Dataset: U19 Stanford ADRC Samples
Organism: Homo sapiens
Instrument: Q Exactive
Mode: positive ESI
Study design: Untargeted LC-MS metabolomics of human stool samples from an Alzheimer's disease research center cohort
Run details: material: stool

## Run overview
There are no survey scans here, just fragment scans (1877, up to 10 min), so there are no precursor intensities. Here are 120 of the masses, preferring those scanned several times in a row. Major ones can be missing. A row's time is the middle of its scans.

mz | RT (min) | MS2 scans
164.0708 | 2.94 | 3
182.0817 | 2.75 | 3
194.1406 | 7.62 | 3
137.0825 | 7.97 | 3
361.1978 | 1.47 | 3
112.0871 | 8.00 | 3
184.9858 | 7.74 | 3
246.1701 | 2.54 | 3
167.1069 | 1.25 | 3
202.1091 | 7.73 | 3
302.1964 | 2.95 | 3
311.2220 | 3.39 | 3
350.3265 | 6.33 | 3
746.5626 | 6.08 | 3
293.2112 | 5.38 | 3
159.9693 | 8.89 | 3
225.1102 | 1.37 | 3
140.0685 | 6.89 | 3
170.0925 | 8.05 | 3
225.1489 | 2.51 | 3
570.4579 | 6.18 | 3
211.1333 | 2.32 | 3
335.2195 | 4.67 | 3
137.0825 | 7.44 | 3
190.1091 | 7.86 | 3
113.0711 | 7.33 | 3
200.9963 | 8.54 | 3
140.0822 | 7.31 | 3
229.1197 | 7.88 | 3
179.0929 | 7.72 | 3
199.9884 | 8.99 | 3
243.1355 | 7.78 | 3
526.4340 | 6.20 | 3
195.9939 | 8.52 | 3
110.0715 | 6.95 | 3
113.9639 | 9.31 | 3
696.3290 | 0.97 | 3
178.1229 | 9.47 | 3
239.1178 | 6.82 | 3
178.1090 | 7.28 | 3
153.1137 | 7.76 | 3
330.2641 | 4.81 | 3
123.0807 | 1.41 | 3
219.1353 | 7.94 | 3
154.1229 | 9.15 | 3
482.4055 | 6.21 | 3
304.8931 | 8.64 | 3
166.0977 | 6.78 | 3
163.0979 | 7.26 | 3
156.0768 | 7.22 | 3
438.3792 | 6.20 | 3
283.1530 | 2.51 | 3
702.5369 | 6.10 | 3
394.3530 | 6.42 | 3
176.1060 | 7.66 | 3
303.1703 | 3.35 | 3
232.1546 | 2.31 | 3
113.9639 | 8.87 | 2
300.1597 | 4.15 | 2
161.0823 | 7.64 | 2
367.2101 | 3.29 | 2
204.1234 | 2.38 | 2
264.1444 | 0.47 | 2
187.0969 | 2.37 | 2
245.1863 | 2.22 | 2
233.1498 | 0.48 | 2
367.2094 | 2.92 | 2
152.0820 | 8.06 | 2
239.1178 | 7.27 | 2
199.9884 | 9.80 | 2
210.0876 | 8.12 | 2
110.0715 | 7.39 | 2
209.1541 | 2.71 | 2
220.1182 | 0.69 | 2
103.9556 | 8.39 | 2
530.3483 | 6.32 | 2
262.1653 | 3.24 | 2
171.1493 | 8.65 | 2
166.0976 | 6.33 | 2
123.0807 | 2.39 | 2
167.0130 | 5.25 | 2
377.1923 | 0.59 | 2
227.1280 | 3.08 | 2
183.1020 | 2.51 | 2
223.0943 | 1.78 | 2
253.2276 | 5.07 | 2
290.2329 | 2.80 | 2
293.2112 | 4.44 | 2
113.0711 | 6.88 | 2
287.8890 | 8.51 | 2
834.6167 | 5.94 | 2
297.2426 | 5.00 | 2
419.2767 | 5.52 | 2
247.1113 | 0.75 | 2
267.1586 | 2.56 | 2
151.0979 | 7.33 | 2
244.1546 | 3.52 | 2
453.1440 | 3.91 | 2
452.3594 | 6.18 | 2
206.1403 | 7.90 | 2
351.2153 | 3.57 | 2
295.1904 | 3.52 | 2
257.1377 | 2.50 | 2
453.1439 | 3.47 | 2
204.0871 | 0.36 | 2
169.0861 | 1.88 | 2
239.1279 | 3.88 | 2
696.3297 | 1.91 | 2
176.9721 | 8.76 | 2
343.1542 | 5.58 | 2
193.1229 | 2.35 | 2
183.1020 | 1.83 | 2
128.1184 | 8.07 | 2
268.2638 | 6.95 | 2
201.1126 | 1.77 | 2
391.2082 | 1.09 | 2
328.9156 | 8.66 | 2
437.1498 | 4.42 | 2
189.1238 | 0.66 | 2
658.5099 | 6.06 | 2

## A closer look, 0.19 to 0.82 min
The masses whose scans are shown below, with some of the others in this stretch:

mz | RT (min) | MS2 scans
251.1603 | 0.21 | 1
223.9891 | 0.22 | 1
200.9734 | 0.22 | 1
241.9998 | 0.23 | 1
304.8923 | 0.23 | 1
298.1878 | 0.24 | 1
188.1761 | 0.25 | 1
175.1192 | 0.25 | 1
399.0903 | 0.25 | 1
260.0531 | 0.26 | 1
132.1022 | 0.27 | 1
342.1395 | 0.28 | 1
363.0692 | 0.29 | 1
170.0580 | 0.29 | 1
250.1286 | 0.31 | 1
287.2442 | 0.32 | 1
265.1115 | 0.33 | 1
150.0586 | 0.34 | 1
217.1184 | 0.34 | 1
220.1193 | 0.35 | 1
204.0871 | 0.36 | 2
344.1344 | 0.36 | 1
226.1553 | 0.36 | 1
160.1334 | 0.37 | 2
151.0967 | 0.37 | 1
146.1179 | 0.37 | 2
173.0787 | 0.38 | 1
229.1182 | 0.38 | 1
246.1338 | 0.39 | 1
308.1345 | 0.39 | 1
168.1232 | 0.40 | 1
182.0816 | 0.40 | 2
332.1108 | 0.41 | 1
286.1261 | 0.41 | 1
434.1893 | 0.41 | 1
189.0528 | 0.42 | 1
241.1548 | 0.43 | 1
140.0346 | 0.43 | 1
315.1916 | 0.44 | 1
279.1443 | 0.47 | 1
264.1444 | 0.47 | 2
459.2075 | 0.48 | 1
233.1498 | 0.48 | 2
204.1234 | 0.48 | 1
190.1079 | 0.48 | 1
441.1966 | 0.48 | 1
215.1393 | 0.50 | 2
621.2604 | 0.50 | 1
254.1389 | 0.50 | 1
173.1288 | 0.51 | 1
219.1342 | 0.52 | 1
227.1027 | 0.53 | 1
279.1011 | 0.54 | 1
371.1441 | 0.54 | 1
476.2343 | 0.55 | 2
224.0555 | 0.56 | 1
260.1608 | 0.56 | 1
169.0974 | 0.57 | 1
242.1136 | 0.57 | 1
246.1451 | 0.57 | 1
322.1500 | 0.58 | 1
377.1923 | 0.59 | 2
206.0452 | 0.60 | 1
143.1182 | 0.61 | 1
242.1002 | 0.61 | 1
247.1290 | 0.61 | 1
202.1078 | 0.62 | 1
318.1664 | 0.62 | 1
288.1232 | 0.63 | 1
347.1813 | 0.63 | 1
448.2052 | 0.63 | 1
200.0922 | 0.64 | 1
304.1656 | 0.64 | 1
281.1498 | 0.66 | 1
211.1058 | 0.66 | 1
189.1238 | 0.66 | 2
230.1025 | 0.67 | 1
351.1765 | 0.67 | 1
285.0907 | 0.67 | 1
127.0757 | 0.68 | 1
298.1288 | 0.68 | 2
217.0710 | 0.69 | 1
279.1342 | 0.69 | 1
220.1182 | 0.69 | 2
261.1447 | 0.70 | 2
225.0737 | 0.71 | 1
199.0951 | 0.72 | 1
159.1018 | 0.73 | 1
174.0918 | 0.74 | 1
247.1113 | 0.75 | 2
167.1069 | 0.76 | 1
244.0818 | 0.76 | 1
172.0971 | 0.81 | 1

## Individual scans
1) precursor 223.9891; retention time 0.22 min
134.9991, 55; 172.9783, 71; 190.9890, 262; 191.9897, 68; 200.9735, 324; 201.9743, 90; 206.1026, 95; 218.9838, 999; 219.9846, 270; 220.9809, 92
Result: Reads as metal adduct ion.

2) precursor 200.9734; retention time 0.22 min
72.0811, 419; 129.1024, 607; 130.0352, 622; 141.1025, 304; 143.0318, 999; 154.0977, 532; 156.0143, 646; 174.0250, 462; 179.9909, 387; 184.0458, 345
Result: Unassigned.

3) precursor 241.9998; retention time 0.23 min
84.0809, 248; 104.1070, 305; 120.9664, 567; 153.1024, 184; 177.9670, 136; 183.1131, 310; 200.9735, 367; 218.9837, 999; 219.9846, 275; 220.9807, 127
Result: Reads as inorganic or metal-containing ion.

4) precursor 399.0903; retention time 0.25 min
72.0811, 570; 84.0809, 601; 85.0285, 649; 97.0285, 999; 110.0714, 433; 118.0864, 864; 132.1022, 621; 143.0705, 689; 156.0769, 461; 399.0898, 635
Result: Low-mass fragments fit 156.0769 C6H10N3O2+, 143.0705 C7H11O3+, 132.1022 C6H14NO2+, 118.0864 C5H12NO2+, 110.0714 C5H8N3+, 97.0285 C5H5O2+, 85.0285 C4H5O2+, 84.0809 C5H10N+, 72.0811 C4H10N+. Often a marker: 110.0714 (histidine immonium), 84.0809 (lysine or pipecolate immonium); isomers are possible. Tentative formulas, best first: C13H15N6O9+, score 0.22.

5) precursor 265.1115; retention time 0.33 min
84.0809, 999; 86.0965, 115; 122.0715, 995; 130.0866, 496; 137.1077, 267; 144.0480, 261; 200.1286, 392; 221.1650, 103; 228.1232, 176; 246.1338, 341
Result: Composition C12H17N4OS+; not identified further. A better scan would help confirm this.
Annotated peaks:
84.0809 C5H10N+
86.0965 C5H12N+
122.0715 C6H8N3+
137.1077 C8H13N2+
144.0480 C6H10NOS+

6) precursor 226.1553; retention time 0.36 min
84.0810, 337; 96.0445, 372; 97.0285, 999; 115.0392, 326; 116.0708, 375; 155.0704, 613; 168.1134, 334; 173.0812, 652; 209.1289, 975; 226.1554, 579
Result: Ion formula probably C11H20N3O2+.
Annotated peaks:
84.0810 C5H10N+
96.0445 C5H6NO+
97.0285 C5H5O2+
116.0708 C5H10NO2+
168.1134 C8H14N3O+
209.1289 C11H17N2O2+
226.1554 C11H20N3O2+ precursor

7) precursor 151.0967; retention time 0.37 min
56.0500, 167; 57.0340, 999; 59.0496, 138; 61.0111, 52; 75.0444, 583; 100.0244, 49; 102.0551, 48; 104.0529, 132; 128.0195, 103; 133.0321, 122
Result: C6H15O4+; most likely C6H14O4 as [M+H]+. No structure assigned.
Annotated peaks:
57.0340 C3H5O+
59.0496 C3H7O+
75.0444 C3H7O2+

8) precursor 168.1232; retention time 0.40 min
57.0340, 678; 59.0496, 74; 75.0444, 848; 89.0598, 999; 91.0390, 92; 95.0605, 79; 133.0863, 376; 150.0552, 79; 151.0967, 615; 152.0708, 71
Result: Elutes with scan 7, and the two masses fit one molecule, C6H14O4, as [M+H]+ there and [M+NH4]+ here. That would make the ion C6H18NO4+.
Annotated peaks:
57.0340 C3H5O+
59.0496 C3H7O+
75.0444 C3H7O2+
89.0598 C4H9O2+
91.0390 C3H7O3+
133.0863 C6H13O3+
151.0967 C6H15O4+

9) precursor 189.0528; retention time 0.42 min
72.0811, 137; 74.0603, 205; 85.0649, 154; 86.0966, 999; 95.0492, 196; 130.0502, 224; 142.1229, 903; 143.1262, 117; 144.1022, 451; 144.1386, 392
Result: Comes out with scan 7, and together they fit one molecule, C6H14O4, as [M+H]+ there and [M+K]+ here. Without that clue: Low-mass fragments fit 130.0502 C5H8NO3+, 95.0492 C6H7O+, 85.0649 C5H9O+, 74.0603 C3H8NO+, 72.0811 C4H10N+.

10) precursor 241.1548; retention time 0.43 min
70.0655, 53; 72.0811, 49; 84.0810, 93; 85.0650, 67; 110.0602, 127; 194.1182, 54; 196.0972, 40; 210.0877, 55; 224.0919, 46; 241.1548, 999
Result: Ion formula probably C12H21N2O3+.
Annotated peaks:
70.0655 C4H8N+
72.0811 C4H10N+
84.0810 C5H10N+
85.0650 C5H9O+
110.0602 C6H8NO+
194.1182 C11H16NO2+
196.0972 C10H14NO3+
241.1548 C12H21N2O3+ precursor

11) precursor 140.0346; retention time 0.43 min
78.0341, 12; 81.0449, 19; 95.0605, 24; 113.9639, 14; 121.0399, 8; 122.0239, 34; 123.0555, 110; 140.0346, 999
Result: Composition C6H6NO3+; not identified further. Possibly formed in the source.

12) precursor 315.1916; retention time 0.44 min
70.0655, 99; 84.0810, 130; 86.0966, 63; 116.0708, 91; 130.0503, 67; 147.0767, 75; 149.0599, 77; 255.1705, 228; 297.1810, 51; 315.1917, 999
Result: C15H27N2O5+; most likely C15H26N2O5 as [M+H]+. No structure assigned.
Annotated peaks:
70.0655 C4H8N+
84.0810 C5H10N+
86.0966 C5H12N+
116.0708 C5H10NO2+
130.0503 C5H8NO3+
147.0767 C5H11N2O3+
149.0599 C9H9O2+
255.1705 C13H23N2O3+
297.1810 C15H25N2O4+
315.1917 C15H27N2O5+ precursor

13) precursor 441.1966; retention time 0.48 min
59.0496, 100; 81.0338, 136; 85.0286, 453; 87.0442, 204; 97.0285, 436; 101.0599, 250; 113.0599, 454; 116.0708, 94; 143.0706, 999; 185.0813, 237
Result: Composition C18H33O12+; not identified further.
Annotated peaks:
59.0496 C3H7O+
81.0338 C5H5O+
85.0286 C4H5O2+
87.0442 C4H7O2+
97.0285 C5H5O2+
101.0599 C5H9O2+
113.0599 C6H9O2+
143.0706 C7H11O3+
185.0813 C9H13O4+

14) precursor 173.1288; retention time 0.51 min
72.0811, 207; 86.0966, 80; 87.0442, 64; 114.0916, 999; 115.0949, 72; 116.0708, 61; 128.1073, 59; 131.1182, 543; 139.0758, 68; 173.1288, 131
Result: Composition C8H17N2O2+; not identified further. Class: Carboxylic acids and derivatives. Possibly formed in the source.
Annotated peaks:
72.0811 C4H10N+
86.0966 C5H12N+
87.0442 C4H7O2+
114.0916 C6H12NO+
116.0708 C5H10NO2+
128.1073 C7H14NO+
131.1182 C6H15N2O+
173.1288 C8H17N2O2+ precursor

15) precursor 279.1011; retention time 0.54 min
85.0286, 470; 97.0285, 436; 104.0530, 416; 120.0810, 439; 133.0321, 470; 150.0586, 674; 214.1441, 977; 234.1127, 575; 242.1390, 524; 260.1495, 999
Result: Ion formula probably C10H19N2O5S+. A better scan would help confirm this.
Annotated peaks:
85.0286 C4H5O2+
97.0285 C5H5O2+
104.0530 C4H10NS+
120.0810 C8H10N+
133.0321 C5H9O2S+
150.0586 C5H12NO2S+

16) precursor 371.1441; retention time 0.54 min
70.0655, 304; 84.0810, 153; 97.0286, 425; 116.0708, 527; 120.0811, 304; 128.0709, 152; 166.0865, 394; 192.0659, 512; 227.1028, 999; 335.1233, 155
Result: Composition C16H23N2O8+; not identified further. Class: Carboxylic acids and derivatives.
Annotated peaks:
70.0655 C4H8N+
84.0810 C5H10N+
97.0286 C5H5O2+
116.0708 C5H10NO2+
120.0811 C8H10N+
128.0709 C6H10NO2+
166.0865 C9H12NO2+
192.0659 C10H10NO3+
227.1028 C10H15N2O4+

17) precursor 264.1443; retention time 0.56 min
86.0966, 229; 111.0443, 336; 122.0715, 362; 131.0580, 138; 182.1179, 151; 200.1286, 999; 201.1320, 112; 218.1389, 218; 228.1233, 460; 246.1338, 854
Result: C11H22NO6+; most likely C11H21NO6 as [M+H]+. No structure assigned.
Chance of each structure for C11H21NO6 [M+H]+:
CC(C)CC(NCC(=O)C(O)C(O)CO)C(=O)O: 0.19
CC(C)CC(NCC1(O)OCC(O)C1O)C(=O)O (in silico): 0.06
something else: 0.75
Annotated peaks:
86.0966 C5H12N+
111.0443 C6H7O2+
182.1179 C10H16NO2+
200.1286 C10H18NO3+
218.1389 C10H20NO4+
228.1233 C11H18NO4+
246.1338 C11H20NO5+

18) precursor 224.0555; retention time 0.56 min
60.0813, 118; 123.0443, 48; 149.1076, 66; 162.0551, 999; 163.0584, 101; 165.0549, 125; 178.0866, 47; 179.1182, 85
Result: C10H10NO5+; most likely C10H9NO5 as [M+H]+. No structure assigned.
Chance of each structure for C10H9NO5 [M+H]+:
2,3-dihydro-3,5-dihydroxy-2-oxo-3-indoleacetic acid, O=C(O)CC1(O)C(=O)Nc2ccc(O)cc21: 0.40
CC1(OC(=O)O)CC2=CC(=O)C(=O)C=C2N1: 0.05
4,6-dihydroxy-2-oxo-1,3-dihydroquinoline-4-carboxylic acid, O=C1CC(O)(C(=O)O)c2cc(O)ccc2N1: 0.04
something else: 0.51
Annotated peaks:
123.0443 C7H7O2+
162.0551 C9H8NO2+
165.0549 C9H9O3+

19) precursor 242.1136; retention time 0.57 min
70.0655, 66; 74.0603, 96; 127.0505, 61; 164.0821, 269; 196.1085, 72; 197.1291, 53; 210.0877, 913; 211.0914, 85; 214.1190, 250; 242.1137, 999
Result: C10H16N3O4+; most likely C10H15N3O4 as [M+H]+. No structure assigned.
Chance of each structure for C10H15N3O4 [M+H]+:
COCCC(=O)NC(Cc1cnc[nH]1)C(=O)O: 0.34
2-imino-3-methylene-5-(carboxy-threoninyl)pyrrolidine, C=C1CC(C(=O)NC(C(=O)O)C(C)O)NC1=N: 0.04
something else: 0.62
Annotated peaks:
70.0655 C4H8N+
74.0603 C3H8NO+
127.0505 C5H7N2O2+
164.0821 C8H10N3O+
196.1085 C9H14N3O2+
210.0877 C9H12N3O3+
214.1190 C9H16N3O3+
242.1137 C10H16N3O4+ precursor

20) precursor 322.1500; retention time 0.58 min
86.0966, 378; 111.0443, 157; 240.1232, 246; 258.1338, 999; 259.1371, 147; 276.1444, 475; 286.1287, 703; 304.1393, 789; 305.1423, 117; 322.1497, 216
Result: C13H24NO8+; most likely C13H23NO8 as [M+H]+. No structure assigned. Class: Carboxylic acids and derivatives.
Annotated peaks:
86.0966 C5H12N+
111.0443 C6H7O2+
240.1232 C12H18NO4+
258.1338 C12H20NO5+
276.1444 C12H22NO6+
286.1287 C13H20NO6+
304.1393 C13H22NO7+
322.1497 C13H24NO8+ precursor

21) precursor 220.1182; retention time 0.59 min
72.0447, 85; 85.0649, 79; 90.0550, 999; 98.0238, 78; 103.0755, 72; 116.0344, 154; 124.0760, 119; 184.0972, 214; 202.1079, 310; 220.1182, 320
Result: C9H17NO5, seen as [M+H]+. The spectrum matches pantothenic acid, CC(C)(CO)C(O)C(=O)NCCC(=O)O (MSI level 2).
Annotated peaks:
72.0447 C3H6NO+
85.0649 C5H9O+
90.0550 C3H8NO2+
98.0238 C4H4NO2+
103.0755 C5H11O2+ (*C(O)C(C)(C)CO)
116.0344 C4H6NO3+ (*C(=O)NCCC(=O)O)
124.0760 C7H10NO+
184.0972 C9H14NO3+
202.1079 C9H16NO4+
220.1182 C9H18NO5+ precursor

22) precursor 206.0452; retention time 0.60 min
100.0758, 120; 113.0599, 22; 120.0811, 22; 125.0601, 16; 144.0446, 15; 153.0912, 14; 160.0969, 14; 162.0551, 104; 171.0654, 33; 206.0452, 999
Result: Composition C10H8NO4+; not identified further. A better scan would help confirm this.

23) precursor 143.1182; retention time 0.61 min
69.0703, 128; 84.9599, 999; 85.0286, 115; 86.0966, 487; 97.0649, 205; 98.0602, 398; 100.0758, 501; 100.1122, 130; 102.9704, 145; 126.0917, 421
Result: Ion formula probably C7H15N2O+.
Annotated peaks:
69.0703 C5H9+
86.0966 C5H12N+
97.0649 C6H9O+
98.0602 C5H8NO+
100.0758 C5H10NO+
100.1122 C6H14N+
126.0917 C7H12NO+

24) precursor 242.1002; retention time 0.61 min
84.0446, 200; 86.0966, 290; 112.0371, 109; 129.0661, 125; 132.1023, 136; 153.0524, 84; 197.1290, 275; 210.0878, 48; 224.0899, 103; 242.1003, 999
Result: Tentatively pantothenic acid, CC(C)(CO)C(O)C(=O)NCCC(=O)O (C9H17NO5, [M+Na]+).
Chance of each structure for C9H17NO5 [M+Na]+:
pantothenic acid, CC(C)(CO)C(O)C(=O)NCCC(=O)O: 0.60
something else: 0.40
Annotated peaks:
84.0446 C4H6NO+
86.0966 C5H12N+
112.0371 C3H7NNaO2+
132.1023 C6H14NO2+
153.0524 C6H10NaO3+
224.0899 C9H15NNaO4+
242.1003 C9H17NNaO5+ precursor

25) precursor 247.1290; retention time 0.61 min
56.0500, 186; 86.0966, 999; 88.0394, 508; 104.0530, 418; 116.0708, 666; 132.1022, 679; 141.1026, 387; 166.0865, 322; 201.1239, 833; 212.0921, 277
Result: [M+H]+ of C10H18N2O5; a weak lead is Asp-Ile, CCC(C)C(NC(=O)C(N)CC(=O)O)C(=O)O or something close to it. Class: Carboxylic acids and derivatives.
Annotated peaks:
56.0500 C3H6N+
86.0966 C5H12N+
88.0394 C3H6NO2+
116.0708 C5H10NO2+
132.1022 C6H14NO2+
141.1026 C7H13N2O+
166.0865 C9H12NO2+
201.1239 C9H17N2O3+
212.0921 C10H14NO4+

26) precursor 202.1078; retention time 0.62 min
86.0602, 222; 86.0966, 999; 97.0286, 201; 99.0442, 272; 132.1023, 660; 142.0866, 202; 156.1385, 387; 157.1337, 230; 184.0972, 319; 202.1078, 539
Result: Elutes with scan 21, and together they fit one molecule, C9H17NO5, as [M+H]+ there and [M+H-H2O]+ here. So this ion is probably C9H16NO4+.
Annotated peaks:
86.0602 C4H8NO+
86.0966 C5H12N+
97.0286 C5H5O2+
99.0442 C5H7O2+
132.1023 C6H14NO2+
142.0866 C7H12NO2+
184.0972 C9H14NO3+
202.1078 C9H16NO4+ precursor

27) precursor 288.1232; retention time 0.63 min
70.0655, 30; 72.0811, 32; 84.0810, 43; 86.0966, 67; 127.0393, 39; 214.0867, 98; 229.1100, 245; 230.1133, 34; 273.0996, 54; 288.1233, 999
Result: Ion formula probably C16H18NO4+.
Annotated peaks:
70.0655 C4H8N+
72.0811 C4H10N+
84.0810 C5H10N+
86.0966 C5H12N+
127.0393 C6H7O3+
214.0867 C13H12NO2+
229.1100 C14H15NO2+•
273.0996 C15H15NO4+•
288.1233 C16H18NO4+ precursor

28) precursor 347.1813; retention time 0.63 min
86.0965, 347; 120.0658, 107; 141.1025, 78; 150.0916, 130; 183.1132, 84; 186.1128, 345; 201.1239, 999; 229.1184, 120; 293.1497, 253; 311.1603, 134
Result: C15H27N2O7+; most likely C15H26N2O7 as [M+H]+. No structure assigned.
Annotated peaks:
86.0965 C5H12N+
120.0658 C4H10NO3+
141.1025 C7H13N2O+
150.0916 C9H12NO+
183.1132 C9H15N2O2+
186.1128 C9H16NO3+
201.1239 C9H17N2O3+
229.1184 C10H17N2O4+
293.1497 C15H21N2O4+
311.1603 C15H23N2O5+

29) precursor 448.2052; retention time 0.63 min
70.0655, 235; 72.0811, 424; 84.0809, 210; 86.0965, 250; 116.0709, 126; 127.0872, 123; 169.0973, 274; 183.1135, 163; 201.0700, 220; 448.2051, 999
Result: Tentative formulas, best first: C26H30N3O2S+, score 0.72; C20H31N3NaO7+, score 0.11. If right, neutral C26H29N3O2S, [M+H]+. Assuming C26H30N3O2S+: fragment formulas: 183.1135 C9H15N2O2+, 169.0973 C8H13N2O2+, 127.0872 C6H11N2O+, 116.0709 C5H10NO2+, 86.0965 C5H12N+, 84.0809 C5H10N+, 72.0811 C4H10N+, 70.0655 C4H8N+.

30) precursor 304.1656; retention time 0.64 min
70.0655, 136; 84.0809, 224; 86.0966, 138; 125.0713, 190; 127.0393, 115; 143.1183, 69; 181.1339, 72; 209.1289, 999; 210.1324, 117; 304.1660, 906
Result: Ion formula probably C16H22N3O3+.
Annotated peaks:
70.0655 C4H8N+
84.0809 C5H10N+
86.0966 C5H12N+
125.0713 C6H9N2O+
127.0393 C6H7O3+
143.1183 C7H15N2O+
181.1339 C10H17N2O+
209.1289 C11H17N2O2+
304.1660 C16H22N3O3+ precursor

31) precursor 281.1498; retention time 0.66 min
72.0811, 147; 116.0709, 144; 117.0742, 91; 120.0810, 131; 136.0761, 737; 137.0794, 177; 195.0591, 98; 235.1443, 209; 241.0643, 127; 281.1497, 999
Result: Composition C14H21N2O4+; not identified further.
Annotated peaks:
72.0811 C4H10N+
116.0709 C5H10NO2+
120.0810 C8H10N+
136.0761 C8H10NO+
235.1443 C13H19N2O2+
281.1497 C14H21N2O4+ precursor

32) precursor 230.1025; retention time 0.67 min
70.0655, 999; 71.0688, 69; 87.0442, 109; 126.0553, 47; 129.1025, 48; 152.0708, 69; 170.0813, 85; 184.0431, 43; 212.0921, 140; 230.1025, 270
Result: C10H16NO5+; most likely C10H15NO5 as [M+H]+. No structure assigned. Class: Carboxylic acids and derivatives.
Annotated peaks:
70.0655 C4H8N+
87.0442 C4H7O2+
126.0553 C6H8NO2+
152.0708 C8H10NO2+
170.0813 C8H12NO3+
212.0921 C10H14NO4+
230.1025 C10H16NO5+ precursor

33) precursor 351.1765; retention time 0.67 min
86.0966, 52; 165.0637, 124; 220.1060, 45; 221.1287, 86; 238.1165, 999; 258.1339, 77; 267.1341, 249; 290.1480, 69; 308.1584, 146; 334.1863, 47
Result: Ion formula probably C14H27N2O8+.
Annotated peaks:
86.0966 C5H12N+
221.1287 C12H17N2O2+
258.1339 C12H20NO5+
267.1341 C13H19N2O4+

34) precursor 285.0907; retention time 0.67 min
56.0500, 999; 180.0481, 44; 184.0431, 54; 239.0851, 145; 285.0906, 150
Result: C12H17N2O4S+; most likely C12H16N2O4S as [M+H]+. No structure assigned. Class: Carboxylic acids and derivatives.
Chance of each structure for C12H16N2O4S [M+H]+:
CC(=O)Nc1ccc(O)c(SCCC(N)C(=O)O)c1 (in silico): 0.22
something else: 0.78
Annotated peaks:
56.0500 C3H6N+
180.0481 C9H10NOS+
184.0431 C8H10NO2S+
239.0851 C11H15N2O2S+
285.0906 C12H17N2O4S+ precursor

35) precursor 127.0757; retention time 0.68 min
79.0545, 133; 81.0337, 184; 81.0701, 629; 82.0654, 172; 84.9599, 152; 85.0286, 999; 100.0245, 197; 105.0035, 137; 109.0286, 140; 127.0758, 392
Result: Composition C7H11O2+; not identified further.
Annotated peaks:
79.0545 C6H7+
81.0337 C5H5O+
81.0701 C6H9+
85.0286 C4H5O2+
127.0758 C7H11O2+ precursor

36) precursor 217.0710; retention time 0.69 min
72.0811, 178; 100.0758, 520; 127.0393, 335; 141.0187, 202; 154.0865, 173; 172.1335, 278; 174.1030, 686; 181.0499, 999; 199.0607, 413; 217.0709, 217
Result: Ion formula probably C9H13O6+. This spectrum alone may not be enough to confirm it.

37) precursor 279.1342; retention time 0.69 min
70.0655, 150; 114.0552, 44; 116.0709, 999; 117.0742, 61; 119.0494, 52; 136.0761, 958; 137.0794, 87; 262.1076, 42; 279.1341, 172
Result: [M+H]+, C14H18N2O4, c1(CC(N)C(=O)N2CCCC2C(=O)O)ccc(O)cc1, tyrosyl-proline [level 2].
Annotated peaks:
70.0655 C4H8N+ pyrrolinium (proline/pyrrolidine immonium)
114.0552 C5H8NO2+ (*N1CCCC1C(=O)O)
116.0709 C5H10NO2+ (*N1CCCC1C(=O)O)
119.0494 C8H7O+
136.0761 C8H10NO+ tyrosine immonium
262.1076 C14H16NO4+
279.1341 C14H19N2O4+ precursor

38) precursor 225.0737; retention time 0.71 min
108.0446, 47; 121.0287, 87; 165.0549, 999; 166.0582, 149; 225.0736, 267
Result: Composition C9H14NaO5+; not identified further. This ion alone may not settle the call.
Annotated peaks:
121.0287 C7H5O2+
165.0549 C9H9O3+
225.0736 C9H14NaO5+ precursor

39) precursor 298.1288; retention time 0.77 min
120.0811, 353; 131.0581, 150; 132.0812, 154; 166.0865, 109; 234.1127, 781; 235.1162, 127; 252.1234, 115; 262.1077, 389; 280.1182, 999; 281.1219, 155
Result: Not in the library, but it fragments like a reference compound (O=CC(NC(Cc1ccccc1)C(=O)O)C(O)C(O)C(O)CO) offset by -30.0106 = -CH2O. That gives C14H19NO6 ([M+H]+). The scaffold is a hypothesis.
Annotated peaks:
120.0811 C8H10N+
132.0812 C9H10N+
166.0865 C9H12NO2+
234.1127 C13H16NO3+
252.1234 C13H18NO4+
262.1077 C14H16NO4+
280.1182 C14H18NO5+

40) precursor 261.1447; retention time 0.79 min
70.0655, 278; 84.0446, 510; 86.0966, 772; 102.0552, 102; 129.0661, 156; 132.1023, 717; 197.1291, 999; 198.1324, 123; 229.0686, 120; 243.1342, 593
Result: C11H21N2O5+; most likely C11H20N2O5 as [M+H]+. No structure assigned.
Chance of each structure for C11H20N2O5 [M+H]+:
glutamylisoleucine, CCC(C)C(NC(=O)C(N)CCC(=O)O)C(=O)O: 0.43
Glu-Leu, CC(C)CC(NC(=O)C(N)CCC(=O)O)C(=O)O: 0.03
gamma-Glu-Ile, CCC(C)C(NC(=O)CCC(N)C(=O)O)C(=O)O: 0.03
something else: 0.51
Annotated peaks:
70.0655 C4H8N+
84.0446 C4H6NO+
86.0966 C5H12N+
102.0552 C4H8NO2+
129.0661 C5H9N2O2+
132.1023 C6H14NO2+
197.1291 C10H17N2O2+
243.1342 C11H19N2O4+

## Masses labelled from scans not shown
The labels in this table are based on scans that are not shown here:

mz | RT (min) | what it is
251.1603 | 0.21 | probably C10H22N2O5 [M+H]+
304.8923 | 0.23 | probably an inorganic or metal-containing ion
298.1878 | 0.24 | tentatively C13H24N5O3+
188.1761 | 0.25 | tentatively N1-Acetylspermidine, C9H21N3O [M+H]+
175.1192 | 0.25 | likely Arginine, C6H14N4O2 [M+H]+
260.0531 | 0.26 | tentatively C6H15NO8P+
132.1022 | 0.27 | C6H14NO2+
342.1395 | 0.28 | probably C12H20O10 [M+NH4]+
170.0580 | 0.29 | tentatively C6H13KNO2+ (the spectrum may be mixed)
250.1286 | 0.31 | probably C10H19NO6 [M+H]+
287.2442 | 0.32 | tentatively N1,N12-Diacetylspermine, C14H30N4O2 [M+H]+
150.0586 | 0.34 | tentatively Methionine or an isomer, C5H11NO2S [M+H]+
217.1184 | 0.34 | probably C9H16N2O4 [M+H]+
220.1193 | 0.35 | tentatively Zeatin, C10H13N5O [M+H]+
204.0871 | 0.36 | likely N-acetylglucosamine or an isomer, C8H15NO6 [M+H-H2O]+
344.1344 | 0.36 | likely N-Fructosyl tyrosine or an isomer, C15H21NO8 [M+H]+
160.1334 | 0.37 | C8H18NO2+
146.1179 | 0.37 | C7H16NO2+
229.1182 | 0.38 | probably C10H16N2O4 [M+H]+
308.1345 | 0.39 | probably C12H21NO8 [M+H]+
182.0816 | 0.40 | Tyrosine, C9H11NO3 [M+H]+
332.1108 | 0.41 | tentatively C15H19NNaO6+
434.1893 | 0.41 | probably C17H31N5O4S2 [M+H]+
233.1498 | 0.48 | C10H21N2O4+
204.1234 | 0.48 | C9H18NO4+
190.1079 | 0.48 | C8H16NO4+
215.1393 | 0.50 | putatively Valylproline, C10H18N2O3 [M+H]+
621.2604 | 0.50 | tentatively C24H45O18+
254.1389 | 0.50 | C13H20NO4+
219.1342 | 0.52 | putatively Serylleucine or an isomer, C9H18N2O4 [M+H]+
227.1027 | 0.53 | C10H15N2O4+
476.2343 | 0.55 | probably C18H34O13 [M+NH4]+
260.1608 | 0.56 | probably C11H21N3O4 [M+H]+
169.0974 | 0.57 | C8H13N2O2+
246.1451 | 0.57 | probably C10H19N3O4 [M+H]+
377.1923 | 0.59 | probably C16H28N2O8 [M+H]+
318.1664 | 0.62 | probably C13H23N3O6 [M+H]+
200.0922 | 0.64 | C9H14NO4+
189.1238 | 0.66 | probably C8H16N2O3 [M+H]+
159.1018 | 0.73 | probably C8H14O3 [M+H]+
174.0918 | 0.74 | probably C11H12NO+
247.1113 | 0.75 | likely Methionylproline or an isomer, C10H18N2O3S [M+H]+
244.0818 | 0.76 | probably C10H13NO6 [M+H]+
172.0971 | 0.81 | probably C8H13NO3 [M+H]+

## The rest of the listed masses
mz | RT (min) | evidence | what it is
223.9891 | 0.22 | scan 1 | probably a metal adduct ion
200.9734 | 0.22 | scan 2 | unknown
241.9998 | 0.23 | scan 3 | probably an inorganic or metal-containing ion
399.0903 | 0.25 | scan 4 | unknown
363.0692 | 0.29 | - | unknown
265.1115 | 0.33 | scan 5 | probably C12H17N4OS+
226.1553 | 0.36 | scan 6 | tentatively C11H20N3O2+
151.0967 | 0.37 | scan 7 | probably C6H14O4 [M+H]+
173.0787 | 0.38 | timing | probably [M+Na]+ of the molecule that gives 151.0967 (C6H14O4)
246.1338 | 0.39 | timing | probably [M+H-H2O]+ of the molecule that gives 264.1444 (C11H21NO6)
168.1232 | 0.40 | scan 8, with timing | probably [M+NH4]+ of the molecule that gives 151.0967 (C6H14O4)
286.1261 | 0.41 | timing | probably [M+Na]+ of the molecule that gives 264.1444 (C11H21NO6)
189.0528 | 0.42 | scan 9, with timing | probably [M+K]+ of the molecule that gives 151.0967 (C6H14O4)
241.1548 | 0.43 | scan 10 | tentatively C12H21N2O3+
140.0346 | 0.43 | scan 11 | probably C6H6NO3+
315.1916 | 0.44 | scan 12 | probably C15H26N2O5 [M+H]+
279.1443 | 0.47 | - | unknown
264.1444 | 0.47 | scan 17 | probably C11H21NO6 [M+H]+
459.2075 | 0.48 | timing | probably [M+H]+ of the molecule that gives 476.2343 (C18H34O13)
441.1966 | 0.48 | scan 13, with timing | probably [M+H-H2O]+ of the molecule that gives 476.2343 (C18H34O13)
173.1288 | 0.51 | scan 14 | C8H17N2O2+
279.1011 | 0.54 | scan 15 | tentatively C10H19N2O5S+
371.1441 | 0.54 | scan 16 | C16H23N2O8+
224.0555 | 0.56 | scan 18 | probably C10H9NO5 [M+H]+
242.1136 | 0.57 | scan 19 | probably C10H15N3O4 [M+H]+
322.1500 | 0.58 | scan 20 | probably C13H23NO8 [M+H]+
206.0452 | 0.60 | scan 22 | probably C10H8NO4+
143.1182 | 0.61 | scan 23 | tentatively C7H15N2O+
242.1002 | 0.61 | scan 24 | tentatively pantothenic acid, C9H17NO5 [M+Na]+
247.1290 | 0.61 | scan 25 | tentatively Asp-Ile or an isomer, C10H18N2O5 [M+H]+
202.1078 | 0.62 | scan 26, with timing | probably [M+H-H2O]+ of the molecule that gives 220.1182 (putatively pantothenic acid)
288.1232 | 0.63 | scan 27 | tentatively C16H18NO4+
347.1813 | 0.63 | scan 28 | probably C15H26N2O7 [M+H]+
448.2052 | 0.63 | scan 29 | unknown
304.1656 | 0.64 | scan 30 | tentatively C16H22N3O3+
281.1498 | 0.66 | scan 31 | C14H21N2O4+
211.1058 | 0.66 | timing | probably [M+Na]+ of the molecule that gives 189.1238 (C8H16N2O3)
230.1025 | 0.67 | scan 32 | probably C10H15NO5 [M+H]+
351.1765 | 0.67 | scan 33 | tentatively C14H27N2O8+
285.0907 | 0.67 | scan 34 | probably C12H16N2O4S [M+H]+
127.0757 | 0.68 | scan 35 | C7H11O2+
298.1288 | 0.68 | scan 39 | probably C14H19NO6 [M+H]+
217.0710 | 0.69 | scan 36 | tentatively C9H13O6+
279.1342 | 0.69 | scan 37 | putatively tyrosyl-proline, C14H18N2O4 [M+H]+
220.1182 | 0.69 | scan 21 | putatively pantothenic acid, C9H17NO5 [M+H]+
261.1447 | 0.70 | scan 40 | probably C11H20N2O5 [M+H]+
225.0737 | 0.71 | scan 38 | probably C9H14NaO5+
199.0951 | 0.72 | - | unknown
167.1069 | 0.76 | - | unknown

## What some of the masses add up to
- At 0.37 min, 4 masses probably come from one molecule, C6H14O4: 151.0967 [M+H]+, 173.0787 [M+Na]+, 168.1232 [M+NH4]+ and 189.0528 [M+K]+.
- At 0.47 min, 3 masses probably come from one molecule, C11H21NO6: 264.1444 [M+H]+, 286.1261 [M+Na]+ and 246.1338 [M+H-H2O]+.
- At 0.55 min, 3 masses probably come from one molecule, C18H34O13: 476.2343 [M+NH4]+, 459.2075 [M+H]+ and 441.1966 [M+H-H2O]+.
- At 0.66 min, 2 masses probably come from one molecule, C8H16N2O3: 189.1238 [M+H]+ and 211.1058 [M+Na]+.
- At 0.69 min, 2 masses probably come from one molecule, putatively pantothenic acid (C9H17NO5): 220.1182 [M+H]+ and 202.1078 [M+H-H2O]+.